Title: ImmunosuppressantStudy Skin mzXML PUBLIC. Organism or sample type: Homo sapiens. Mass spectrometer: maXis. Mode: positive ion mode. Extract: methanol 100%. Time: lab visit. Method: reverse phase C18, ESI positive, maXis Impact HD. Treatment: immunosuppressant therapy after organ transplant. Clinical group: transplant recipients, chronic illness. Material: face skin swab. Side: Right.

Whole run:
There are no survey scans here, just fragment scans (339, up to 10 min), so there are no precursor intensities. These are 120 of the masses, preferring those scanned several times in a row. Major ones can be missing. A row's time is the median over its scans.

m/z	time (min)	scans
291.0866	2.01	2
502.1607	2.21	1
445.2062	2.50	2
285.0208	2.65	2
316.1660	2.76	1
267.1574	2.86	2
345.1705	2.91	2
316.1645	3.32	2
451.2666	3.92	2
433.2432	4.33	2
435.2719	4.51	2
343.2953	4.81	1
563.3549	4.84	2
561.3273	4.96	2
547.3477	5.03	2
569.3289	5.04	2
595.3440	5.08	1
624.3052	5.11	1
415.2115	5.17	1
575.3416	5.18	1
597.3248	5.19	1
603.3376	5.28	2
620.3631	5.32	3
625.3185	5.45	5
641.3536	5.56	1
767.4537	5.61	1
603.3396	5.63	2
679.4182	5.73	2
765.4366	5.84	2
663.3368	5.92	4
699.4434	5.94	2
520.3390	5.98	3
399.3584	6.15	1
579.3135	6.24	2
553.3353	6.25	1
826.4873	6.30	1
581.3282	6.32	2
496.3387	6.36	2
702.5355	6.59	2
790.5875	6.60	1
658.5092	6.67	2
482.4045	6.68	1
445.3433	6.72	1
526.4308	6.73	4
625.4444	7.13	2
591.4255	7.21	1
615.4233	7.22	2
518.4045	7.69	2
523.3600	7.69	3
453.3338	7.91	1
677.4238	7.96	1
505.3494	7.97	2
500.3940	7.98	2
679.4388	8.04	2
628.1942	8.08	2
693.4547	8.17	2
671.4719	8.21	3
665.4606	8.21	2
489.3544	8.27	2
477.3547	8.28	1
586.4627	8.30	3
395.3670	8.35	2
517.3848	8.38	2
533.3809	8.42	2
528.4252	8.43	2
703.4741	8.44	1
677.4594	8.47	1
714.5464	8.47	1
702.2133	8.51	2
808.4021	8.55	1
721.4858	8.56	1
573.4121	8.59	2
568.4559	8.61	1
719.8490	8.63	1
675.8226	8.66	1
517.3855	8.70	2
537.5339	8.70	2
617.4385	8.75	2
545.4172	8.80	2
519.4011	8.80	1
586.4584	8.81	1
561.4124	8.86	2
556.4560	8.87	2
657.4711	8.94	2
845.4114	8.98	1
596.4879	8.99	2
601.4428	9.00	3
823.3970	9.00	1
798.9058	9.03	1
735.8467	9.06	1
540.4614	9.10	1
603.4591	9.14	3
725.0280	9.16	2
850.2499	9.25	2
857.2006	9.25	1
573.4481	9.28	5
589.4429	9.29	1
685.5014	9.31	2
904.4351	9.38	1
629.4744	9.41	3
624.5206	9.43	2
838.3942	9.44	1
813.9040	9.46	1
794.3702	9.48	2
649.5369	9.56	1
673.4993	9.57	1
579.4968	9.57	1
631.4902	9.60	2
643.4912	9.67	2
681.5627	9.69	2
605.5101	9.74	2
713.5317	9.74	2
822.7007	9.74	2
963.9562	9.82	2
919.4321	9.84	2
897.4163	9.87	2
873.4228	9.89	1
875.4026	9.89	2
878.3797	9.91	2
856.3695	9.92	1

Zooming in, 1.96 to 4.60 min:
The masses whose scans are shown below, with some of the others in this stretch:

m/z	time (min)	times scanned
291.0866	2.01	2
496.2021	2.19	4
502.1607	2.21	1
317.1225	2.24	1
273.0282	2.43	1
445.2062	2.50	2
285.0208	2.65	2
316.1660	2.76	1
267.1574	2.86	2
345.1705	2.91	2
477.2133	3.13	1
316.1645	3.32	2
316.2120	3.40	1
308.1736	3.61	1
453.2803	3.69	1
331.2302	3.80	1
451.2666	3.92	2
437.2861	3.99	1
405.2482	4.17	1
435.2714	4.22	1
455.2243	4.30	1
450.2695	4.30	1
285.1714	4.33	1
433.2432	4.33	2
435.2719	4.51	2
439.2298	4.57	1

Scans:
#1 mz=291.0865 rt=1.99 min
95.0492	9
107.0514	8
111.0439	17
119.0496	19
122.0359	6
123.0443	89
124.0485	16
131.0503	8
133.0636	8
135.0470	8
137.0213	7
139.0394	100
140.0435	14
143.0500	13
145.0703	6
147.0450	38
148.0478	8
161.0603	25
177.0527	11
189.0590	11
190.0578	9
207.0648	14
[M+H]+ of epicatechin (C15H14O6); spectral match. Oc1cc(O)c2c(c1)OC(c1ccc(O)c(O)c1)C(O)C2. Compound class: Phenylpropanoids and polyketides > Flavonoids.
Annotated peaks: 207.0648 C11H11O4+ (C4H4O2 lost); 161.0603 C10H9O2+ (C5H6O4 lost); 147.0450 C9H7O2+ (C6H8O4 lost); 143.0500 C10H7O+ (C5H8O5 lost); 139.0394 C7H7O3+ (C8H8O3 lost); 123.0443 C7H7O2+ (C8H8O4 lost); 119.0496 C8H7O+ (C7H8O5 lost); 111.0439 C6H7O2+ (*c1ccc(O)c(O)c1)

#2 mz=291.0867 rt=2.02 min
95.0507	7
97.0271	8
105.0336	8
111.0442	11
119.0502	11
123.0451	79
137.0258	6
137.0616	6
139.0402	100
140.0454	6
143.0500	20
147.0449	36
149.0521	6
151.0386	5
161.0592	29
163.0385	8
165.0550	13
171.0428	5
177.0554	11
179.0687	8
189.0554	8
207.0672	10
Likely epicatechin, Oc1cc(O)c2c(c1)OC(c1ccc(O)c(O)c1)C(O)C2 (C15H14O6, [M+H]+). Likely class: Flavonoids.
Chance of each structure for C15H14O6 [M+H]+: epicatechin, Oc1cc(O)c2c(c1)OC(c1ccc(O)c(O)c1)C(O)C2 (79%); something else (21%)
Annotated peaks: 189.0554 C11H9O3+ (C4H6O3 lost); 177.0554 C10H9O3+ (C5H6O3 lost); 165.0550 C9H9O3+ (C6H6O3 lost); 163.0385 C9H7O3+ (C6H8O3 lost); 161.0592 C10H9O2+ (C5H6O4 lost); 151.0386 C8H7O3+ (C7H8O3 lost); 147.0449 C9H7O2+ (C6H8O4 lost); 143.0500 C10H7O+ (C5H8O5 lost); 123.0451 C7H7O2+ (C8H8O4 lost); 119.0502 C8H7O+ (C7H8O5 lost); 111.0442 C6H7O2+ (*c1ccc(O)c(O)c1); 105.0336 C7H5O+ (C8H10O5 lost)

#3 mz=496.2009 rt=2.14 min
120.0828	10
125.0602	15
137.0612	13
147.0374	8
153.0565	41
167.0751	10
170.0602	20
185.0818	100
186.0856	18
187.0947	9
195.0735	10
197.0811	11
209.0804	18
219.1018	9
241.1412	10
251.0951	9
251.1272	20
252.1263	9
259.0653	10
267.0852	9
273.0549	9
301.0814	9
The ion is C20H34NO13+.
Annotated peaks: 267.0852 C13H15O6+; 259.0653 C7H15O10+; 251.1272 C14H19O4+; 219.1018 C13H15O3+; 209.0804 C11H13O4+; 197.0811 C10H13O4+; 185.0818 C9H13O4+; 170.0602 C11H8NO+; 153.0565 C11H7N+•; 125.0602 C7H9O2+

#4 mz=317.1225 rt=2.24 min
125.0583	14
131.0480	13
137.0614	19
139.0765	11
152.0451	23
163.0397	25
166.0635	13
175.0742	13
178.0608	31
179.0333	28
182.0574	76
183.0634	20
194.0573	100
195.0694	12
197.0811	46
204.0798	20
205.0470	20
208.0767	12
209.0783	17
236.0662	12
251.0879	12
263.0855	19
Ion formula probably C14H21O8+. This spectrum alone may not be enough to confirm it.

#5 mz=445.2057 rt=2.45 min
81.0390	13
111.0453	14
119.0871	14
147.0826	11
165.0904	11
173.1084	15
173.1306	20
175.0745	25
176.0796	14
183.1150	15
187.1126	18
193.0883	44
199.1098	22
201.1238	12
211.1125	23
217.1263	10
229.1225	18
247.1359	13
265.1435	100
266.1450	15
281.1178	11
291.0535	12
Tentatively dihydrophaseic acid 4-O-glucoside, CC(C=CC1(O)C2(C)COC1(C)CC(OC1OC(CO)C(O)C(O)C1O)C2)=CC(=O)O or a related isomer (C21H32O10, [M+H]+).

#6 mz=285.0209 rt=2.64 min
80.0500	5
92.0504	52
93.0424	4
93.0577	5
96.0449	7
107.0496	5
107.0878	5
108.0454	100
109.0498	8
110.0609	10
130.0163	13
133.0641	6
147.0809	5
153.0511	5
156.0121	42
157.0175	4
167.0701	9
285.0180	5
Tentative: Sulfachloropyridazine (C10H9ClN4O2S, [M+H]+), Nc1ccc(S(=O)(=O)Nc2ccc(Cl)nn2)cc1, or a close isomer.
Annotated peaks: 285.0180 precursor; 156.0121 C6H6NO2S+ (C4H4ClN3 lost); 130.0163 C4H5ClN3+ (C6H5NO2S lost); 110.0609 C6H8NO+ (C4H2ClN3OS lost); 108.0454 C6H6NO+ (C4H4ClN3OS lost); 92.0504 C6H6N+ (C4H4ClN3O2S lost); 80.0500 C5H6N+

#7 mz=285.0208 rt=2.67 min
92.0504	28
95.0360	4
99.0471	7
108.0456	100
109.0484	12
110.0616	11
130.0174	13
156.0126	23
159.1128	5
Likely Sulfachloropyridazine, Nc1ccc(S(=O)(=O)Nc2ccc(Cl)nn2)cc1 (C10H9ClN4O2S, [M+H]+).

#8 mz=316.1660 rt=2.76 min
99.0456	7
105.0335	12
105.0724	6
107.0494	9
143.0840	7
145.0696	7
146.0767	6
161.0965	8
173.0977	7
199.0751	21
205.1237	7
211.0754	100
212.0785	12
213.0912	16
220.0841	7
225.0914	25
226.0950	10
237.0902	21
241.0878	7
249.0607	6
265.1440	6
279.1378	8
Candidate ion formulas, none certain: C17H22N3O3+ 0.56. If right, neutral C17H21N3O3, [M+H]+. Assuming C17H22N3O3+: peaks explained: 237.0902 C16H13O2+, 225.0914 C15H13O2+, 213.0912 C14H13O2+, 211.0754 C14H11O2+, 205.1237 C13H17O2+, 199.0751 C13H11O2+, 161.0965 C11H13O+, 107.0494 C7H7O+, 105.0335 C7H5O+.

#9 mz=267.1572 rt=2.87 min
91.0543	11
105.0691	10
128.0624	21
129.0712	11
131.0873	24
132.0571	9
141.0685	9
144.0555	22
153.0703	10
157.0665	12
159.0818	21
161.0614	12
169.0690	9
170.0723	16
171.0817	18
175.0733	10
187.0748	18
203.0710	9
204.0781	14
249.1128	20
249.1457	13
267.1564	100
Precursor loses H2O to 249.1457. Low-mass fragments fit 91.0543 C7H7+.

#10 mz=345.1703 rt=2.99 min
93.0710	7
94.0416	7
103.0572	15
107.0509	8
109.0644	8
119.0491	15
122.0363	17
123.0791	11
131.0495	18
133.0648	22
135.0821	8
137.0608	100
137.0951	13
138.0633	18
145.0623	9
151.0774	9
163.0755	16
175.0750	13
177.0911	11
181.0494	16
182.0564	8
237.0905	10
Ion C20H25O5+, likely [M+H]+ of C20H24O5; structure open.
Chance of each structure: 3,4-Divanillyltetrahydrofuran, COc1cc(CC2COCC2Cc2ccc(O)c(OC)c2)ccc1O as [M+H]+ (41%); Secoisolariciresinol, COc1cc(CC(CO)C(CO)Cc2ccc(O)c(OC)c2)ccc1O as [M+H-H2O]+ (15%); C=C(Cc1ccc(O)c(OC)c1)C(CO)Cc1ccc(O)c(OC)c1 as [M+H]+ (5%); CC=Cc1cc(OC)c(O)c(C(CO)Cc2ccc(O)c(OC)c2)c1 as [M+H]+ (3%); something else (36%)
Annotated peaks: 181.0494 C9H9O4+ (C11H16O lost); 177.0911 C11H13O2+ (C9H12O3 lost); 175.0750 C11H11O2+ (C9H14O3 lost); 163.0755 C10H11O2+ (C10H14O3 lost); 137.0951 C9H13O+; 137.0608 C8H9O2+; 133.0648 C9H9O+; 131.0495 C9H7O+; 122.0363 C7H6O2+•; 119.0491 C8H7O+; 109.0644 C7H9O+

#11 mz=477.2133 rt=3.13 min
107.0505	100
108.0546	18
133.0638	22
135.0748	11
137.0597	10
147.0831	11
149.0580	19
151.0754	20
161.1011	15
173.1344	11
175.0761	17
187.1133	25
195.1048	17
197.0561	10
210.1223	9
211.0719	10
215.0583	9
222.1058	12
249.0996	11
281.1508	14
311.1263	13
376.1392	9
The ion is C25H33O9+. This scan alone may not settle the call.

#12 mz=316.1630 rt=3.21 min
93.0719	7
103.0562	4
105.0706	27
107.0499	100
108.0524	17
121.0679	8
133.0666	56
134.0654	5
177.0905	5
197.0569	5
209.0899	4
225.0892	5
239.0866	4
Low-mass fragments fit 107.0499 C7H7O+, 105.0706 C8H9+.

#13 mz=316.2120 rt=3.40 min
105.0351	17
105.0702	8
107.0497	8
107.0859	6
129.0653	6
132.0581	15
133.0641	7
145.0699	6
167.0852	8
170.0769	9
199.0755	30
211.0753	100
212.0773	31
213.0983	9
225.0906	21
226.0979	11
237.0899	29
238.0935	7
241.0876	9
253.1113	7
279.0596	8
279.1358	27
Low-mass fragments fit 107.0859 C8H11+, 107.0497 C7H7O+, 105.0702 C8H9+.

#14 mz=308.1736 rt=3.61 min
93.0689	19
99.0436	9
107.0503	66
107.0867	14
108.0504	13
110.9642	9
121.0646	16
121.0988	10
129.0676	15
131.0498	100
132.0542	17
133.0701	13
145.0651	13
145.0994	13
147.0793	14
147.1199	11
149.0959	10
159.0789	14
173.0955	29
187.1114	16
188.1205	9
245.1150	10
Not annotated.

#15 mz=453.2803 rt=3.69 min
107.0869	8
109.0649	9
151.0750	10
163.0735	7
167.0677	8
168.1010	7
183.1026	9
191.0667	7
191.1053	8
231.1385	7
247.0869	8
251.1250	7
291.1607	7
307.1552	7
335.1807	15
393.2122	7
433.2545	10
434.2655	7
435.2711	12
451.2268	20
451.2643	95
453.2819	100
Precursor loses H2O to 435.2711.

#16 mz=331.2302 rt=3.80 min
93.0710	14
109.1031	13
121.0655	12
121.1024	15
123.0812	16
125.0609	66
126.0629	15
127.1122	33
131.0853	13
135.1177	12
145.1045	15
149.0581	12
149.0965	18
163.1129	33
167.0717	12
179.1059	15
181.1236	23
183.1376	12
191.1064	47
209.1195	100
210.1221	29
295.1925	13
Low-mass fragments fit 131.0853 C10H11+, 127.1122 C8H15O+, 123.0812 C8H11O+, 121.0655 C8H9O+.

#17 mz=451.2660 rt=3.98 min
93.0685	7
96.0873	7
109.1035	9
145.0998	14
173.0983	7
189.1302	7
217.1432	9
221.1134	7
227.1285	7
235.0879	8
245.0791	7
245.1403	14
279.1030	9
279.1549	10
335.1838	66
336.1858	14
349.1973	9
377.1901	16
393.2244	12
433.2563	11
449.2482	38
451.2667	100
Ion formula probably C23H40NaO7+.

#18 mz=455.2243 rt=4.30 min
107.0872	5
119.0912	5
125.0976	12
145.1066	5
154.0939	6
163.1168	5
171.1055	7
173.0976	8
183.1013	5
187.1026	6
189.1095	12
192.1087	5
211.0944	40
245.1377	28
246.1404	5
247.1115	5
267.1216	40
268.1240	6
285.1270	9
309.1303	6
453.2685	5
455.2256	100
Ion formula probably C21H36NaO9+.

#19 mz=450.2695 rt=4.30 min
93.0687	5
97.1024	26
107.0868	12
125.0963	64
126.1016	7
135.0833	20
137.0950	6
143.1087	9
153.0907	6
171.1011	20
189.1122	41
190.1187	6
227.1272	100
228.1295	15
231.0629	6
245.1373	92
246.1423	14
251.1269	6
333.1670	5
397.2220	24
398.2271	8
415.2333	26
Ion formula probably C21H40NO9+.
Annotated peaks: 415.2333 C21H35O8+ (H2O + NH3 lost); 397.2220 C21H33O7+ (2 H2O + NH3 lost); 245.1373 C12H21O5+; 227.1272 C12H19O4+; 189.1122 C9H17O4+; 171.1011 C9H15O3+; 153.0907 C9H13O2+; 125.0963 C8H13O+

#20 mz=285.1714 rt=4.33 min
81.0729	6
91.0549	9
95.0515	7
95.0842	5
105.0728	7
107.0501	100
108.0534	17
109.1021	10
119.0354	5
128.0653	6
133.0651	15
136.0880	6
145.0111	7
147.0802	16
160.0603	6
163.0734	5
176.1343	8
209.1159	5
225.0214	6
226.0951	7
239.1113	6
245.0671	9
Ion C15H25O5+, likely [M+H]+ of C15H24O5; structure open. This scan alone may not settle the call.
Annotated peaks: 147.0802 C10H11O+; 133.0651 C9H9O+; 109.1021 C8H13+ (C7H12O5 lost); 107.0501 C7H7O+ (C8H18O4 lost); 91.0549 C7H7+ (C8H18O5 lost)

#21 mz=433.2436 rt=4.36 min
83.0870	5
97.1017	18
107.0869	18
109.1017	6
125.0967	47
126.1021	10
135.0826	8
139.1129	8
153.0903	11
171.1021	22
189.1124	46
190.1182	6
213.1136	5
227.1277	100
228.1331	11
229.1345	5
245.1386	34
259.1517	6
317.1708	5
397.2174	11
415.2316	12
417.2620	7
Ion formula probably C21H37O9+.
Annotated peaks: 415.2316 C21H35O8+ (H2O lost); 245.1386 C12H21O5+ (C9H16O4 lost); 227.1277 C12H19O4+; 213.1136 C11H17O4+; 189.1124 C9H17O4+; 171.1021 C9H15O3+; 153.0903 C9H13O2+; 125.0967 C8H13O+; 109.1017 C8H13+; 97.1017 C7H13+

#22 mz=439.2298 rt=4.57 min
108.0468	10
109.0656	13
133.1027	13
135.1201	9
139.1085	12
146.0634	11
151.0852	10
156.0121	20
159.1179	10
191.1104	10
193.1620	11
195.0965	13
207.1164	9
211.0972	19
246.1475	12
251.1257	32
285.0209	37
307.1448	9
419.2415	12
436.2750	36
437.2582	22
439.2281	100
Low-mass fragments fit 159.1179 C12H15+, 109.0656 C7H9O+.

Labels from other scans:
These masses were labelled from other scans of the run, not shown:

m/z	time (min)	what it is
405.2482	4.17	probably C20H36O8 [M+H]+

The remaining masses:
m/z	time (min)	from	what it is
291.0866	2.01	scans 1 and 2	putatively epicatechin, C15H14O6 [M+H]+
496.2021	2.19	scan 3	C20H34NO13+
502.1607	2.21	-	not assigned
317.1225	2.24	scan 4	tentatively C14H21O8+
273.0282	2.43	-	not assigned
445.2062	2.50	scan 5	tentatively dihydrophaseic acid 4-O-glucoside or an isomer, C21H32O10 [M+H]+
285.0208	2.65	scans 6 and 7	likely Sulfachloropyridazine, C10H9ClN4O2S [M+H]+, often an added standard
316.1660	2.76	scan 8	not assigned
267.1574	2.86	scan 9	not assigned
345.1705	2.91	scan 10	probably C20H24O5 [M+H]+
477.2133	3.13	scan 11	probably C25H33O9+
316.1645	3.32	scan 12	not assigned
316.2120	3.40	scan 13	not assigned
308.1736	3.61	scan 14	not assigned
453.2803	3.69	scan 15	not assigned
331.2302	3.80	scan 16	not assigned
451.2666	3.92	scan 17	tentatively C23H40NaO7+
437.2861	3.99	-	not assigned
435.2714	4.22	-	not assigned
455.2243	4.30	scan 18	tentatively C21H36NaO9+
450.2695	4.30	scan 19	tentatively C21H40NO9+
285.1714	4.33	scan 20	probably C15H24O5 [M+H]+
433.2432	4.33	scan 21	tentatively C21H37O9+
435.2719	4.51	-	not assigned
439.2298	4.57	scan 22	not assigned